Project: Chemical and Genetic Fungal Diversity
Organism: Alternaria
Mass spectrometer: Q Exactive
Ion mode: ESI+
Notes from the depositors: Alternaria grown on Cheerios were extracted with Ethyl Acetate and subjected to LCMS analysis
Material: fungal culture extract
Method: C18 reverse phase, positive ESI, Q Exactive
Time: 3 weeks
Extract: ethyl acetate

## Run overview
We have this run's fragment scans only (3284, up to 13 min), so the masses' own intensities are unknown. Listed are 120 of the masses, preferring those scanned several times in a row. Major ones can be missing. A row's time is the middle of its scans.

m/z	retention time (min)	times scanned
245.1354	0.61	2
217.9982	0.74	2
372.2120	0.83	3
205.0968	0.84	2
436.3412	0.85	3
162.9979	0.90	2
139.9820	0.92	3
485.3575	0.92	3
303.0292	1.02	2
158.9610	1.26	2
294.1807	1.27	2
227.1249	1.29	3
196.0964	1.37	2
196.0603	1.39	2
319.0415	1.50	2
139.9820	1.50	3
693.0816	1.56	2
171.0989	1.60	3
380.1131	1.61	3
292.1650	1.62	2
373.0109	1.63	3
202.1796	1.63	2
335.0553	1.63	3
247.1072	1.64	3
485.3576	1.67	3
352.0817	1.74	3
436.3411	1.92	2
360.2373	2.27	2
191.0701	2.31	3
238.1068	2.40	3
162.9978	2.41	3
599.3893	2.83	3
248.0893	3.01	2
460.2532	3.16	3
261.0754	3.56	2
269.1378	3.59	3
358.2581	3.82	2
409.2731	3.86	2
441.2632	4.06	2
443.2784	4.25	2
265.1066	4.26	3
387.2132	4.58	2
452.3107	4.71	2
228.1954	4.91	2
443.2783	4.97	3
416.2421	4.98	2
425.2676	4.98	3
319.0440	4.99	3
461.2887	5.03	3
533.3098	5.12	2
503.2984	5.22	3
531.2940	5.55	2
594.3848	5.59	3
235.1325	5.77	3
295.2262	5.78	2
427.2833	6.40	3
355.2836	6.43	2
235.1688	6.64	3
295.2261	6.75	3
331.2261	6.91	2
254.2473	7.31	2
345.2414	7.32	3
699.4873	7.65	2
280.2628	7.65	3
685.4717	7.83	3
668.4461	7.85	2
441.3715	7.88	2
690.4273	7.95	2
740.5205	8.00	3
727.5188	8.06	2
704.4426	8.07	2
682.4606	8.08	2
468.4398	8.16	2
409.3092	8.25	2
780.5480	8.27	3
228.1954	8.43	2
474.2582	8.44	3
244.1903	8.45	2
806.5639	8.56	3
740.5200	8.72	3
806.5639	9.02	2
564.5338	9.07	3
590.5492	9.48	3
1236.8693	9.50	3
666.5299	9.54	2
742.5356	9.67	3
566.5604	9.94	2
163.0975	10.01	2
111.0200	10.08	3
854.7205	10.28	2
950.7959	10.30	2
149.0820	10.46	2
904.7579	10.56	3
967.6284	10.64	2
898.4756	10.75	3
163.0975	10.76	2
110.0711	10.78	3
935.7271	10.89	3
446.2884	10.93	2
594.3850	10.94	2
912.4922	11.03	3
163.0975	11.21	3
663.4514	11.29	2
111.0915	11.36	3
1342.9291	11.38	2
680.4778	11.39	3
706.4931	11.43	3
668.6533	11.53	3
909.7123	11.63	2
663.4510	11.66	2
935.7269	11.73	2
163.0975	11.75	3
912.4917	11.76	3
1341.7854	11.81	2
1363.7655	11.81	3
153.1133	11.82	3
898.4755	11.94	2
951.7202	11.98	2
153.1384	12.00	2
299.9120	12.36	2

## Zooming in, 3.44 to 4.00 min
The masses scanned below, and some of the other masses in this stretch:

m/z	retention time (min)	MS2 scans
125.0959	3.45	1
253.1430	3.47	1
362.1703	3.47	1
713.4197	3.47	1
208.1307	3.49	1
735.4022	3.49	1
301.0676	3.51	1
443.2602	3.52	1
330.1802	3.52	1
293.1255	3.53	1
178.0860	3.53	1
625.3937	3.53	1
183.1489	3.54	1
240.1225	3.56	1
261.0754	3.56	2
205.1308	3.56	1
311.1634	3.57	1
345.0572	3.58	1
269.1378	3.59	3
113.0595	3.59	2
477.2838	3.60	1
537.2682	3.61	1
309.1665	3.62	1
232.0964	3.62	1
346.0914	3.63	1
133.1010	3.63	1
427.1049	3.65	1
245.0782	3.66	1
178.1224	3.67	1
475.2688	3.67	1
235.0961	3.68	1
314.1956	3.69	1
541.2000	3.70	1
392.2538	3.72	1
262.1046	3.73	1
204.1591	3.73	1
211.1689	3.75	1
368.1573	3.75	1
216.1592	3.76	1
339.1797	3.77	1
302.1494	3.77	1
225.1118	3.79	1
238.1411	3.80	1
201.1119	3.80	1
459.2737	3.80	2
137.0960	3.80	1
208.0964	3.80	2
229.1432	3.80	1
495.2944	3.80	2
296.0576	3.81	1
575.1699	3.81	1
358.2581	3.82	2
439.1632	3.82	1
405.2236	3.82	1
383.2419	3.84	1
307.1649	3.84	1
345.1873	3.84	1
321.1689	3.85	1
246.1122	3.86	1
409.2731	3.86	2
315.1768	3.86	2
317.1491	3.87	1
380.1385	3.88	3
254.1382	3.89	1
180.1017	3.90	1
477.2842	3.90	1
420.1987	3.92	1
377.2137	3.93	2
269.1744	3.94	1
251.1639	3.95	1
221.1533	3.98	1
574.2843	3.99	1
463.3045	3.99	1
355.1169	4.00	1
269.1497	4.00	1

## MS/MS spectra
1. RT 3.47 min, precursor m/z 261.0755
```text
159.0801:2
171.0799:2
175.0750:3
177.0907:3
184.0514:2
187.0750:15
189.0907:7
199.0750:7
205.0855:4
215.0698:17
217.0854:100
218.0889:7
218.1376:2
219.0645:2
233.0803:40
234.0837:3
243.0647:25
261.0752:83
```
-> C14H13O5+; most likely C14H12O5 as [M+H]+. No structure assigned.
Peak formulas, by exact mass:
187.0750: C12H11O2+
189.0907: C12H13O2+
199.0750: C13H11O2+
215.0698: C13H11O3+
217.0854: C13H13O3+
233.0803: C13H13O4+
243.0647: C14H11O4+
261.0752: C14H13O5+ precursor
Chance of each structure:
1-deoxyrubralactone, COc1cc(O)c2c(=O)oc3c(c2c1)C(C)CC3=O as [M+H]+ (19%)
Alternarienonic acid, COc1cc(O)c(C(=O)O)c(C2=C(C)CC(O)C2=O)c1 as [M+H-H2O]+ (7%)
not listed (74%)

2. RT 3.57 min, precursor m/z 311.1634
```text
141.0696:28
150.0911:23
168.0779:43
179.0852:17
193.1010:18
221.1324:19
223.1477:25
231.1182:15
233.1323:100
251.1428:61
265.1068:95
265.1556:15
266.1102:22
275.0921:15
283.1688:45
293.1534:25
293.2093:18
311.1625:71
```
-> Ion formula C20H23O3+; adduct and structure open.
Peak formulas, by exact mass:
141.0696: C11H9+
168.0779: C9H12O3+•
179.0852: C14H11+
193.1010: C15H13+
221.1324: C17H17+
223.1477: C17H19+
233.1323: C18H17+
251.1428: C18H19O+
283.1688: C19H23O2+
293.1534: C20H21O2+
311.1625: C20H23O3+ precursor

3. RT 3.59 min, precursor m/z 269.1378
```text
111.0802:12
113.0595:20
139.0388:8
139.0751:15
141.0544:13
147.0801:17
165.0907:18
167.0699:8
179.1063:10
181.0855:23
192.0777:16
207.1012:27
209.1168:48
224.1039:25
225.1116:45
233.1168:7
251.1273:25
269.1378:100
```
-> Ion formula C14H21O5+; adduct and structure open. May be an in-source fragment.
Peak formulas, by exact mass:
111.0802: C7H11O+
113.0595: C6H9O2+
139.0388: C7H7O3+
139.0751: C8H11O2+
141.0544: C7H9O3+
147.0801: C10H11O+
165.0907: C10H13O2+
167.0699: C9H11O3+
179.1063: C11H15O2+
181.0855: C10H13O3+
192.0777: C11H12O3+•
207.1012: C12H15O3+
209.1168: C12H17O3+
224.1039: C12H16O4+•
225.1116: C12H17O4+
233.1168: C14H17O3+
251.1273: C14H19O4+
269.1378: C14H21O5+ precursor

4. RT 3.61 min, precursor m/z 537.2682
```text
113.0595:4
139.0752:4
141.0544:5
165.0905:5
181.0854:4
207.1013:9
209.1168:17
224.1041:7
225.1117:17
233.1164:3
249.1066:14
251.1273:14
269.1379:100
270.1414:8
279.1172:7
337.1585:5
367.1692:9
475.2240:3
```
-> Ion formula C28H41O10+; adduct and structure open. Likely class: Pyrans.
Peak formulas, by exact mass:
113.0595: C6H9O2+
141.0544: C7H9O3+
165.0905: C10H13O2+
181.0854: C10H13O3+
207.1013: C12H15O3+
209.1168: C12H17O3+
225.1117: C12H17O4+
251.1273: C14H19O4+
269.1379: C14H21O5+
279.1172: C22H15+

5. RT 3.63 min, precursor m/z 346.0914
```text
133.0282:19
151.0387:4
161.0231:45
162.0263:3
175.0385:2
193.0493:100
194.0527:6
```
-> Ion formula C17H16NO7+; adduct and structure open.
Peak formulas, by exact mass:
133.0282: C8H5O2+
161.0231: C9H5O3+
193.0493: C10H9O4+

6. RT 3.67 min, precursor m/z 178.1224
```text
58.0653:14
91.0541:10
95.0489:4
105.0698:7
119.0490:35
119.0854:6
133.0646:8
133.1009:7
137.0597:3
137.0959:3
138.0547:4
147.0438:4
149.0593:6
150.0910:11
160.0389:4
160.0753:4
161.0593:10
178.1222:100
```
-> Ion formula C11H16NO+; adduct and structure open.
Peak formulas, by exact mass:
58.0653: C3H8N+
91.0541: C7H7+
95.0489: C6H7O+
105.0698: C8H9+
119.0490: C8H7O+
119.0854: C9H11+
133.0646: C9H9O+
133.1009: C10H13+
137.0959: C9H13O+
150.0910: C9H12NO+
178.1222: C11H16NO+ precursor
Chance of each structure for C11H16NO [M]+:
(2-formylphenyl)methyl-trimethylazanium, C[N+](C)(C)Cc1ccccc1C=O (25%)
trimethyl(phenacyl)azanium, C[N+](C)(C)CC(=O)c1ccccc1 (4%)
(3-formylphenyl)methyl-trimethylazanium, C[N+](C)(C)Cc1cccc(C=O)c1 (3%)
not listed (68%)

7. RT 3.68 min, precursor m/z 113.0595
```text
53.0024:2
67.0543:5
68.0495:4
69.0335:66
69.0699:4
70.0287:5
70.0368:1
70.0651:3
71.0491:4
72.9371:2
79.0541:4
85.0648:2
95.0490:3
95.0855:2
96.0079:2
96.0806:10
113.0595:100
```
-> Ion formula C6H9O2+; adduct and structure open. May be an in-source fragment.
Peak formulas, by exact mass:
67.0543: C5H7+
69.0335: C4H5O+
69.0699: C5H9+
71.0491: C4H7O+
95.0490: C6H7O+
113.0595: C6H9O2+ precursor

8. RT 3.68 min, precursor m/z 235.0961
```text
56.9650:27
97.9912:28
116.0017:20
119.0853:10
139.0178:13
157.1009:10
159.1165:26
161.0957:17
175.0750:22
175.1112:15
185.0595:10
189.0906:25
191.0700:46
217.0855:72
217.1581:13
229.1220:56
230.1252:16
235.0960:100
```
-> Ion formula C13H15O4+; adduct and structure open.
Peak formulas, by exact mass:
119.0853: C9H11+
157.1009: C12H13+
161.0957: C11H13O+
175.0750: C11H11O2+
185.0595: C12H9O2+
189.0906: C12H13O2+
191.0700: C11H11O3+
217.0855: C13H13O3+
235.0960: C13H15O4+ precursor

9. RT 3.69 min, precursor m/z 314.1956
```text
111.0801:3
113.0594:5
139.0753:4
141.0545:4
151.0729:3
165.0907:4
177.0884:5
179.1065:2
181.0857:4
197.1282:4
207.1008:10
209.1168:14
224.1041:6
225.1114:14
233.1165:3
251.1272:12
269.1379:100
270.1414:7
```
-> Ion formula C16H28NO5+; adduct and structure open.
Peak formulas, by exact mass:
113.0594: C6H9O2+
209.1168: C12H17O3+
225.1114: C12H17O4+
251.1272: C14H19O4+
269.1379: C14H21O5+

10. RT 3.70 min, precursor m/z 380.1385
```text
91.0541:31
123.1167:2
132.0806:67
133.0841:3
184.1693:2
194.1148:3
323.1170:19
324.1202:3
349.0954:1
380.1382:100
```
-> Level 3: C24H17N3O2 | [M+H]+ | Benzomalvin B or isomer | CN1C(=O)c2ccccc2-n2c(nc3ccccc3c2=O)C1=Cc1ccccc1. Belongs to Organoheterocyclic compounds > Pyrimidodiazepines.
Peak formulas, by exact mass:
91.0541: C7H7+
132.0806: C9H10N+
323.1170: C22H15N2O+
349.0954: C23H13N2O2+
380.1382: C24H18N3O2+ precursor

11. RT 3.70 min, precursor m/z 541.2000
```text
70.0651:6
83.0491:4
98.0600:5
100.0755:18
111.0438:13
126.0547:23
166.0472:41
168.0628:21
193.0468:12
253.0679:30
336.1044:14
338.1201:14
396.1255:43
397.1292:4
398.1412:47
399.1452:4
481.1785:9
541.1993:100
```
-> Mass differences fit C2H4O2 to 481.1785, C8H13NO5 to 338.1201. Fragments with one fitting formula: 126.0547 C6H8NO2+, 111.0438 C6H7O2+, 100.0755 C5H10NO+, 98.0600 C5H8NO+, 83.0491 C5H7O+, 70.0651 C4H8N+.

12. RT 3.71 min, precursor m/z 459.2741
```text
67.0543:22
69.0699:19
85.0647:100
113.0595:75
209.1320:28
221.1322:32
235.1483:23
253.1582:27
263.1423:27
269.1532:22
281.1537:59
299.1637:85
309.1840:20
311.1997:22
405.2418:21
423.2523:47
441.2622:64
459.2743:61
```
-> Ion formula C27H39O6+; adduct and structure open.
Peak formulas, by exact mass:
67.0543: C5H7+
69.0699: C5H9+
85.0647: C5H9O+
113.0595: C6H9O2+
209.1320: C16H17+
221.1322: C17H17+
235.1483: C18H19+
253.1582: C18H21O+
269.1532: C18H21O2+
281.1537: C19H21O2+
299.1637: C19H23O3+
309.1840: C21H25O2+
311.1997: C21H27O2+
405.2418: C27H33O3+
423.2523: C27H35O4+
441.2622: C27H37O5+
459.2743: C27H39O6+ precursor

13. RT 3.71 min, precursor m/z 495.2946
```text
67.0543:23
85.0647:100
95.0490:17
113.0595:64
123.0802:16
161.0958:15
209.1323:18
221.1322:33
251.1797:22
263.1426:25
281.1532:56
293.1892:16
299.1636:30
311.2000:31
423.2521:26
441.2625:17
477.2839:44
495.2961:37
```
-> C27H43O8+; most likely C27H42O8 as [M+H]+. No structure assigned.
Peak formulas, by exact mass:
67.0543: C5H7+
85.0647: C5H9O+
95.0490: C6H7O+
113.0595: C6H9O2+
123.0802: C8H11O+
161.0958: C11H13O+
209.1323: C16H17+
221.1322: C17H17+
251.1797: C19H23+
263.1426: C19H19O+
423.2521: C27H35O4+
441.2625: C27H37O5+
477.2839: C27H41O7+
495.2961: C27H43O8+ precursor

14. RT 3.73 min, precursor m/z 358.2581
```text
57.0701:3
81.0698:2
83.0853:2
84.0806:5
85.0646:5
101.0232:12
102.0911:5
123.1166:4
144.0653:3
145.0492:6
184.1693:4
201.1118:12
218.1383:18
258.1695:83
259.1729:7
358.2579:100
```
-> C19H36NO5+; most likely C19H35NO5 as [M+H]+. No structure assigned.
Peak formulas, by exact mass:
84.0806: C5H10N+
85.0646: C5H9O+
101.0232: C4H5O3+
102.0911: C5H12NO+
123.1166: C9H15+
145.0492: C6H9O4+
184.1693: C11H22NO+
201.1118: C10H17O4+
218.1383: C10H20NO4+
258.1695: C13H24NO4+
358.2579: C19H36NO5+ precursor
Chance of each structure for C19H35NO5 [M+H]+:
CCCCOC(=O)CCC(=O)OCCN1C(C)(C)CC(O)CC1(C)C (in silico) (20%)
CC(C)COC(=O)CCC(=O)OCCN1C(C)(C)CC(O)CC1(C)C (in silico) (3%)
not listed (77%)

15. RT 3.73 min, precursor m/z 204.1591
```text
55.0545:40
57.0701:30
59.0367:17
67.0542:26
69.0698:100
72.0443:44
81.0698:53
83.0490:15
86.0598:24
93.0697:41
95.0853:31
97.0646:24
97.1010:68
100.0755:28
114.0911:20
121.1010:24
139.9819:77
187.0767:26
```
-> Ion formula C10H22NO3+; adduct and structure open.
Peak formulas, by exact mass:
55.0545: C4H7+
57.0701: C4H9+
67.0542: C5H7+
69.0698: C5H9+
72.0443: C3H6NO+
81.0698: C6H9+
83.0490: C5H7O+
86.0598: C4H8NO+
93.0697: C7H9+
95.0853: C7H11+
97.0646: C6H9O+
97.1010: C7H13+
100.0755: C5H10NO+
114.0911: C6H12NO+
121.1010: C9H13+

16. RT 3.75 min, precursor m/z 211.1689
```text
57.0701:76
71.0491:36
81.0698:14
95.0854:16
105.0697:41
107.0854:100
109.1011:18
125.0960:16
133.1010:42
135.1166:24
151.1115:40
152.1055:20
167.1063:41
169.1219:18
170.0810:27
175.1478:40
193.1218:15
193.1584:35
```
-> Precursor ion composition C13H23O2+; no structure assigned.
Peak formulas, by exact mass:
57.0701: C4H9+
71.0491: C4H7O+
81.0698: C6H9+
95.0854: C7H11+
105.0697: C8H9+
107.0854: C8H11+
109.1011: C8H13+
125.0960: C8H13O+
133.1010: C10H13+
135.1166: C10H15+
151.1115: C10H15O+
167.1063: C10H15O2+
169.1219: C10H17O2+
175.1478: C13H19+
193.1584: C13H21O+

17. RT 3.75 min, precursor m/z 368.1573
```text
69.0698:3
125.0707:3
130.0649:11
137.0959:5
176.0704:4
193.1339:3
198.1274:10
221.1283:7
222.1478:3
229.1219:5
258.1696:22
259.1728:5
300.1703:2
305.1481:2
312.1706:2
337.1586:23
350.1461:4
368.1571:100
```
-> C18H23N3NaO4+; most likely C18H23N3O4 as [M+Na]+. No structure assigned. Another ion of the same compound would help confirm this.
Peak formulas, by exact mass:
69.0698: C5H9+
125.0707: C6H9N2O+
130.0649: C9H8N+
137.0959: C9H13O+
176.0704: C10H10NO2+
193.1339: C11H17N2O+
198.1274: C14H16N+
221.1283: C12H17N2O2+
222.1478: C13H20NO2+
229.1219: C15H17O2+
300.1703: C17H22N3O2+
305.1481: C16H21N2O4+
350.1461: C18H21N3NaO3+
368.1571: C18H23N3NaO4+ precursor

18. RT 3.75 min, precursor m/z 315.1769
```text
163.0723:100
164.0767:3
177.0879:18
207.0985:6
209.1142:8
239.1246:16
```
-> Ion formula C12H23N6O4+; adduct and structure open. Another ion of the same compound would help confirm this.
Peak formulas, by exact mass:
163.0723: C6H7N6+
209.1142: C8H13N6O+
239.1246: C9H15N6O2+

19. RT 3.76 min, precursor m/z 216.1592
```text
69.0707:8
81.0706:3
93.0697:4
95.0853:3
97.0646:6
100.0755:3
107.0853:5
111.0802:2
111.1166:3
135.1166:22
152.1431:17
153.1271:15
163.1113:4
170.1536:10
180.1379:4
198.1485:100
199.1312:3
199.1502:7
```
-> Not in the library, but it fragments like a known compound (CCCC(C)CC(CN)CC(=O)O) offset by +27.9949 = +CO. (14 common, 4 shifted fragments) So [M+H]+ of C11H21NO3. Treat the relationship as a lead only.
Peak formulas, by exact mass:
69.0707: C5H9+
81.0706: C6H9+
93.0697: C7H9+
95.0853: C7H11+
97.0646: C6H9O+
100.0755: C5H10NO+
107.0853: C8H11+
111.0802: C7H11O+
111.1166: C8H15+
135.1166: C10H15+
152.1431: C10H18N+
153.1271: C10H17O+
163.1113: C11H15O+
170.1536: C10H20NO+
180.1379: C11H18NO+
198.1485: C11H20NO2+

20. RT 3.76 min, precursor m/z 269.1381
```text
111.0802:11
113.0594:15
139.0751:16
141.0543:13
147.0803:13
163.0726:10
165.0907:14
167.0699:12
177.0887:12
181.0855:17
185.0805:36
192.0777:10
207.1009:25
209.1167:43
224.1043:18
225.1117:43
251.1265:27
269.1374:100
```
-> Level 4: C14H21O5+.
Peak formulas, by exact mass:
111.0802: C7H11O+
113.0594: C6H9O2+
139.0751: C8H11O2+
141.0543: C7H9O3+
147.0803: C10H11O+
165.0907: C10H13O2+
167.0699: C9H11O3+
181.0855: C10H13O3+
185.0805: C9H13O4+
192.0777: C11H12O3+•
207.1009: C12H15O3+
209.1167: C12H17O3+
224.1043: C12H16O4+•
225.1117: C12H17O4+
251.1265: C14H19O4+
269.1374: C14H21O5+ precursor

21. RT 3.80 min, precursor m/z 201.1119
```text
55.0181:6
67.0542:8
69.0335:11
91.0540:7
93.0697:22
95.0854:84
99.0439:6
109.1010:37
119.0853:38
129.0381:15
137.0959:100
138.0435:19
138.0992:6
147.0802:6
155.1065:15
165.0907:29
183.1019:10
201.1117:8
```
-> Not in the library, but it fragments like Azelaic acid (O=C(O)CCCCCCCC(=O)O) offset by +12.0000 = +C. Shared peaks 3, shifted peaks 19. Likely C10H16O4, observed as [M+H]+. Treat the relationship as a lead only.
Peak formulas, by exact mass:
55.0181: C3H3O+
67.0542: C5H7+
69.0335: C4H5O+
91.0540: C7H7+
93.0697: C7H9+
95.0854: C7H11+
99.0439: C5H7O2+
109.1010: C8H13+
119.0853: C9H11+
137.0959: C9H13O+
147.0802: C10H11O+
155.1065: C9H15O2+
165.0907: C10H13O2+
183.1019: C10H15O3+
201.1117: C10H17O4+ precursor

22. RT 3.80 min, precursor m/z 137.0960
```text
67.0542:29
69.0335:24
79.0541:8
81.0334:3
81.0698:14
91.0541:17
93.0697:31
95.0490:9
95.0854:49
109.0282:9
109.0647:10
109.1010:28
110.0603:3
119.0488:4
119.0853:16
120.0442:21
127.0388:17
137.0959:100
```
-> Ion formula C9H13O+; adduct and structure open.
Peak formulas, by exact mass:
67.0542: C5H7+
69.0335: C4H5O+
79.0541: C6H7+
81.0334: C5H5O+
81.0698: C6H9+
91.0541: C7H7+
93.0697: C7H9+
95.0490: C6H7O+
95.0854: C7H11+
109.0647: C7H9O+
109.1010: C8H13+
119.0853: C9H11+
137.0959: C9H13O+ precursor

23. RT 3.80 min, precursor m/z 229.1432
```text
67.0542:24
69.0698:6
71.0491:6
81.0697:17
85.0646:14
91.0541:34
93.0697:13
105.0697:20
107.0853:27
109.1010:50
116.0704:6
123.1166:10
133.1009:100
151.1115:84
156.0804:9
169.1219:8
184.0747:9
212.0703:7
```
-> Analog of 10-Methoxy-10-oxodecanoic acid (COC(=O)CCCCCCCCC(=O)O); mass difference +12.0000, +C. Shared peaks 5, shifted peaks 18. Likely C12H20O4, observed as [M+H]+. The formula is firmer than the structure.
Peak formulas, by exact mass:
67.0542: C5H7+
69.0698: C5H9+
71.0491: C4H7O+
81.0697: C6H9+
85.0646: C5H9O+
91.0541: C7H7+
93.0697: C7H9+
105.0697: C8H9+
107.0853: C8H11+
109.1010: C8H13+
123.1166: C9H15+
133.1009: C10H13+
151.1115: C10H15O+

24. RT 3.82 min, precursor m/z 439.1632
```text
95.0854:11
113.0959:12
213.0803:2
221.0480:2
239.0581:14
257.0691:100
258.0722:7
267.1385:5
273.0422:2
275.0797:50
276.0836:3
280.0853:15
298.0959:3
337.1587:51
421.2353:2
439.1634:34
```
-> Fragments with one fitting formula: 113.0959 C7H13O+, 95.0854 C7H11+.

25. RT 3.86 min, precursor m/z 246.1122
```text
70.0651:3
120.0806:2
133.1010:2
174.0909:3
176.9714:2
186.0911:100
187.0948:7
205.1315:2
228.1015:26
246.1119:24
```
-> Ion formula C14H16NO3+; adduct and structure open.
Peak formulas, by exact mass:
186.0911: C12H12NO+
228.1015: C14H14NO2+
246.1119: C14H16NO3+ precursor

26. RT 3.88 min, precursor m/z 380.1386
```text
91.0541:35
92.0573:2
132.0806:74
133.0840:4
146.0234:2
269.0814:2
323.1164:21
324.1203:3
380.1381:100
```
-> [M+H]+, C24H17N3O2, c1ccccc1C=C1c2nc3ccccc3c(=O)n2-c2ccccc2C(=O)N1C, Benzomalvin B [level 2]. Belongs to Organoheterocyclic compounds / Pyrimidodiazepines.
Peak formulas, by exact mass:
91.0541: C7H7+ benzyl/tropylium
132.0806: C9H10N+
323.1164: C22H15N2O+
380.1381: C24H18N3O2+ precursor

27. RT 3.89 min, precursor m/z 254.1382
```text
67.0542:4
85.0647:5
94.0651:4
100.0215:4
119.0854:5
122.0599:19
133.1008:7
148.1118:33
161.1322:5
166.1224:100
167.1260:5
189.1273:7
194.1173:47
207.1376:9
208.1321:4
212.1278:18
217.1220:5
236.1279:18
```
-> C13H20NO4+; most likely C13H19NO4 as [M+H]+. No structure assigned.
Peak formulas, by exact mass:
67.0542: C5H7+
85.0647: C5H9O+
119.0854: C9H11+
122.0599: C7H8NO+
133.1008: C10H13+
148.1118: C10H14N+
161.1322: C12H17+
166.1224: C10H16NO+
194.1173: C11H16NO2+
208.1321: C12H18NO2+
212.1278: C11H18NO3+
236.1279: C13H18NO3+

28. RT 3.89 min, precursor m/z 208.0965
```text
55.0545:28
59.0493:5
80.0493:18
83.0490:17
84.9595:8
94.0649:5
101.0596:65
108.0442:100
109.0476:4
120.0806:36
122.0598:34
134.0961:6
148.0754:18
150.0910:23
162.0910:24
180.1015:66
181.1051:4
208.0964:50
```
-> Ion formula C11H14NO3+; adduct and structure open.
Peak formulas, by exact mass:
55.0545: C4H7+
59.0493: C3H7O+
80.0493: C5H6N+
83.0490: C5H7O+
94.0649: C6H8N+
101.0596: C5H9O2+
108.0442: C6H6NO+
120.0806: C8H10N+
122.0598: C7H8NO+
134.0961: C9H12N+
148.0754: C9H10NO+
150.0910: C9H12NO+
162.0910: C10H12NO+
180.1015: C10H14NO2+
208.0964: C11H14NO3+ precursor

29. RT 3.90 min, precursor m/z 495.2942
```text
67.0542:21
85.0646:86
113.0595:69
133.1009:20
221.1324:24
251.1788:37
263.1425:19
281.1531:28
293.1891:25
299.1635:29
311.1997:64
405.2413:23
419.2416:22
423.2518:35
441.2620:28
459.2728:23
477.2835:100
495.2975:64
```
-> Mass differences fit H2O to 477.2835, 2 H2O to 459.2728, 3 H2O to 441.2620. Fragments with one fitting formula: 133.1009 C10H13+, 113.0595 C6H9O2+, 85.0646 C5H9O+, 67.0542 C5H7+.

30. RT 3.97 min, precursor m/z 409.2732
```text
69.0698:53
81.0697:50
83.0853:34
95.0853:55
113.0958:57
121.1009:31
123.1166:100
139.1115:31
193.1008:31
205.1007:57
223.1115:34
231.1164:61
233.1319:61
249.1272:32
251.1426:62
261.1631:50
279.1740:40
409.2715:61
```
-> Tentative composition C27H37O3+.
Peak formulas, by exact mass:
69.0698: C5H9+
81.0697: C6H9+
83.0853: C6H11+
95.0853: C7H11+
113.0958: C7H13O+
121.1009: C9H13+
123.1166: C9H15+
139.1115: C9H15O+
193.1008: C15H13+
205.1007: C16H13+
223.1115: C16H15O+
233.1319: C18H17+
249.1272: C18H17O+
251.1426: C18H19O+
261.1631: C20H21+
279.1740: C20H23O+
409.2715: C27H37O3+ precursor

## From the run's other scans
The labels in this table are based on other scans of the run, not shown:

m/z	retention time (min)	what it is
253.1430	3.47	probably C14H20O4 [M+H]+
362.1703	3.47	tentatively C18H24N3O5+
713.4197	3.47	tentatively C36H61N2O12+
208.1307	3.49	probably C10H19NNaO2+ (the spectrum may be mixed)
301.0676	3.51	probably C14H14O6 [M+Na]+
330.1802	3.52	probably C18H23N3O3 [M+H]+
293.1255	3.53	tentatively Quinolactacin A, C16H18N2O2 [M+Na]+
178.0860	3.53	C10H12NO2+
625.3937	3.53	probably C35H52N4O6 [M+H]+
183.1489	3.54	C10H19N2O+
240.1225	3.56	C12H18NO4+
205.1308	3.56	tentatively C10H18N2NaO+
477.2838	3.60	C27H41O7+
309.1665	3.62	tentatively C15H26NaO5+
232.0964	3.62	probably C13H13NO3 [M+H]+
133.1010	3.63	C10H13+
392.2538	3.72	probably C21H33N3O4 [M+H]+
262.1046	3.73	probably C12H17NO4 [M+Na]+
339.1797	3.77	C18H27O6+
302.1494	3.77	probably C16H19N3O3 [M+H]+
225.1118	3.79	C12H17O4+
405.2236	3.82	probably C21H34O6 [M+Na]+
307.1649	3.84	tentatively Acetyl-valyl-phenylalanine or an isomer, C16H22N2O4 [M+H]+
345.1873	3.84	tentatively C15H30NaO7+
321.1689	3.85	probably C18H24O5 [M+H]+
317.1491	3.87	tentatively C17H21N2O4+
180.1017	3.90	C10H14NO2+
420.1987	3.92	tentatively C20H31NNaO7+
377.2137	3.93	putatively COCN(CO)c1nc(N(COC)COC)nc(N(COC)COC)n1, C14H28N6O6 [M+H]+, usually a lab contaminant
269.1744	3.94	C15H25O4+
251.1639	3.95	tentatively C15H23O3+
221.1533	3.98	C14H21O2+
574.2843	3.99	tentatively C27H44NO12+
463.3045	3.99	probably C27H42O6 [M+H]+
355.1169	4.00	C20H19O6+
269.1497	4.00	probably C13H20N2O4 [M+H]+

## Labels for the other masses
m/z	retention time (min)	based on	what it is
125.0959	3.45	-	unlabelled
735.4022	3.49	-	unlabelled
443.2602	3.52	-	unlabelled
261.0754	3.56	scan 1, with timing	probably [M+H-H2O]+ of the molecule that gives 301.0676 (C14H14O6)
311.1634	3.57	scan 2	C20H23O3+
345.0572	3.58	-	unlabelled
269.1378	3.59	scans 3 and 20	C14H21O5+
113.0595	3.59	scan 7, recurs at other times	C6H9O2+ (perhaps background, or a peak's tail)
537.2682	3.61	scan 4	C28H41O10+
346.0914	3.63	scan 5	C17H16NO7+
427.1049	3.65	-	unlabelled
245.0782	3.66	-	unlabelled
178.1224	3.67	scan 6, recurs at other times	C11H16NO+ (perhaps background, or a peak's tail)
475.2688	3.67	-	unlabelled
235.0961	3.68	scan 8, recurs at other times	C13H15O4+ (perhaps background, or a peak's tail)
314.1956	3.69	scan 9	C16H28NO5+
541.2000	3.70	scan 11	unlabelled
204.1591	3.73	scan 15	C10H22NO3+
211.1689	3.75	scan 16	C13H23O2+
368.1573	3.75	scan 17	probably C18H23N3O4 [M+Na]+
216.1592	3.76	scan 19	probably C11H21NO3 [M+H]+
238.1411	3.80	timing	probably [M+Na]+ of the molecule that gives 216.1592 (C11H21NO3)
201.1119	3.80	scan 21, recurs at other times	probably C10H16O4 [M+H]+ (perhaps background, or a peak's tail)
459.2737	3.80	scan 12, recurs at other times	C27H39O6+ (perhaps background, or a peak's tail)
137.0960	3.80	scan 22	C9H13O+
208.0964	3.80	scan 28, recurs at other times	C11H14NO3+ (perhaps background, or a peak's tail)
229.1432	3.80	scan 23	probably C12H20O4 [M+H]+
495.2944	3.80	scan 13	probably C27H42O8 [M+H]+
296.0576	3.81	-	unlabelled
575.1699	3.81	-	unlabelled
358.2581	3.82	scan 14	probably C19H35NO5 [M+H]+
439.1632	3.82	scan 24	unlabelled
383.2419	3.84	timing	probably [M+H]+ of the molecule that gives 405.2236 (C21H34O6)
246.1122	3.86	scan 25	C14H16NO3+
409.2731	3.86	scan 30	tentatively C27H37O3+
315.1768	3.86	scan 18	probably C12H23N6O4+
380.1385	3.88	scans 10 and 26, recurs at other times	putatively Benzomalvin B, C24H17N3O2 [M+H]+ (perhaps background, or a peak's tail)
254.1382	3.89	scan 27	probably C13H19NO4 [M+H]+
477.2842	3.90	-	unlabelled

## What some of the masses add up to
- At 3.51 min, 2 masses probably come from one molecule, C14H14O6: 301.0676 [M+Na]+ and 261.0754 [M+H-H2O]+.
- At 3.76 min, 2 masses probably come from one molecule, C11H21NO3: 216.1592 [M+H]+ and 238.1411 [M+Na]+.
- At 3.82 min, 2 masses probably come from one molecule, C21H34O6: 405.2236 [M+Na]+ and 383.2419 [M+H]+.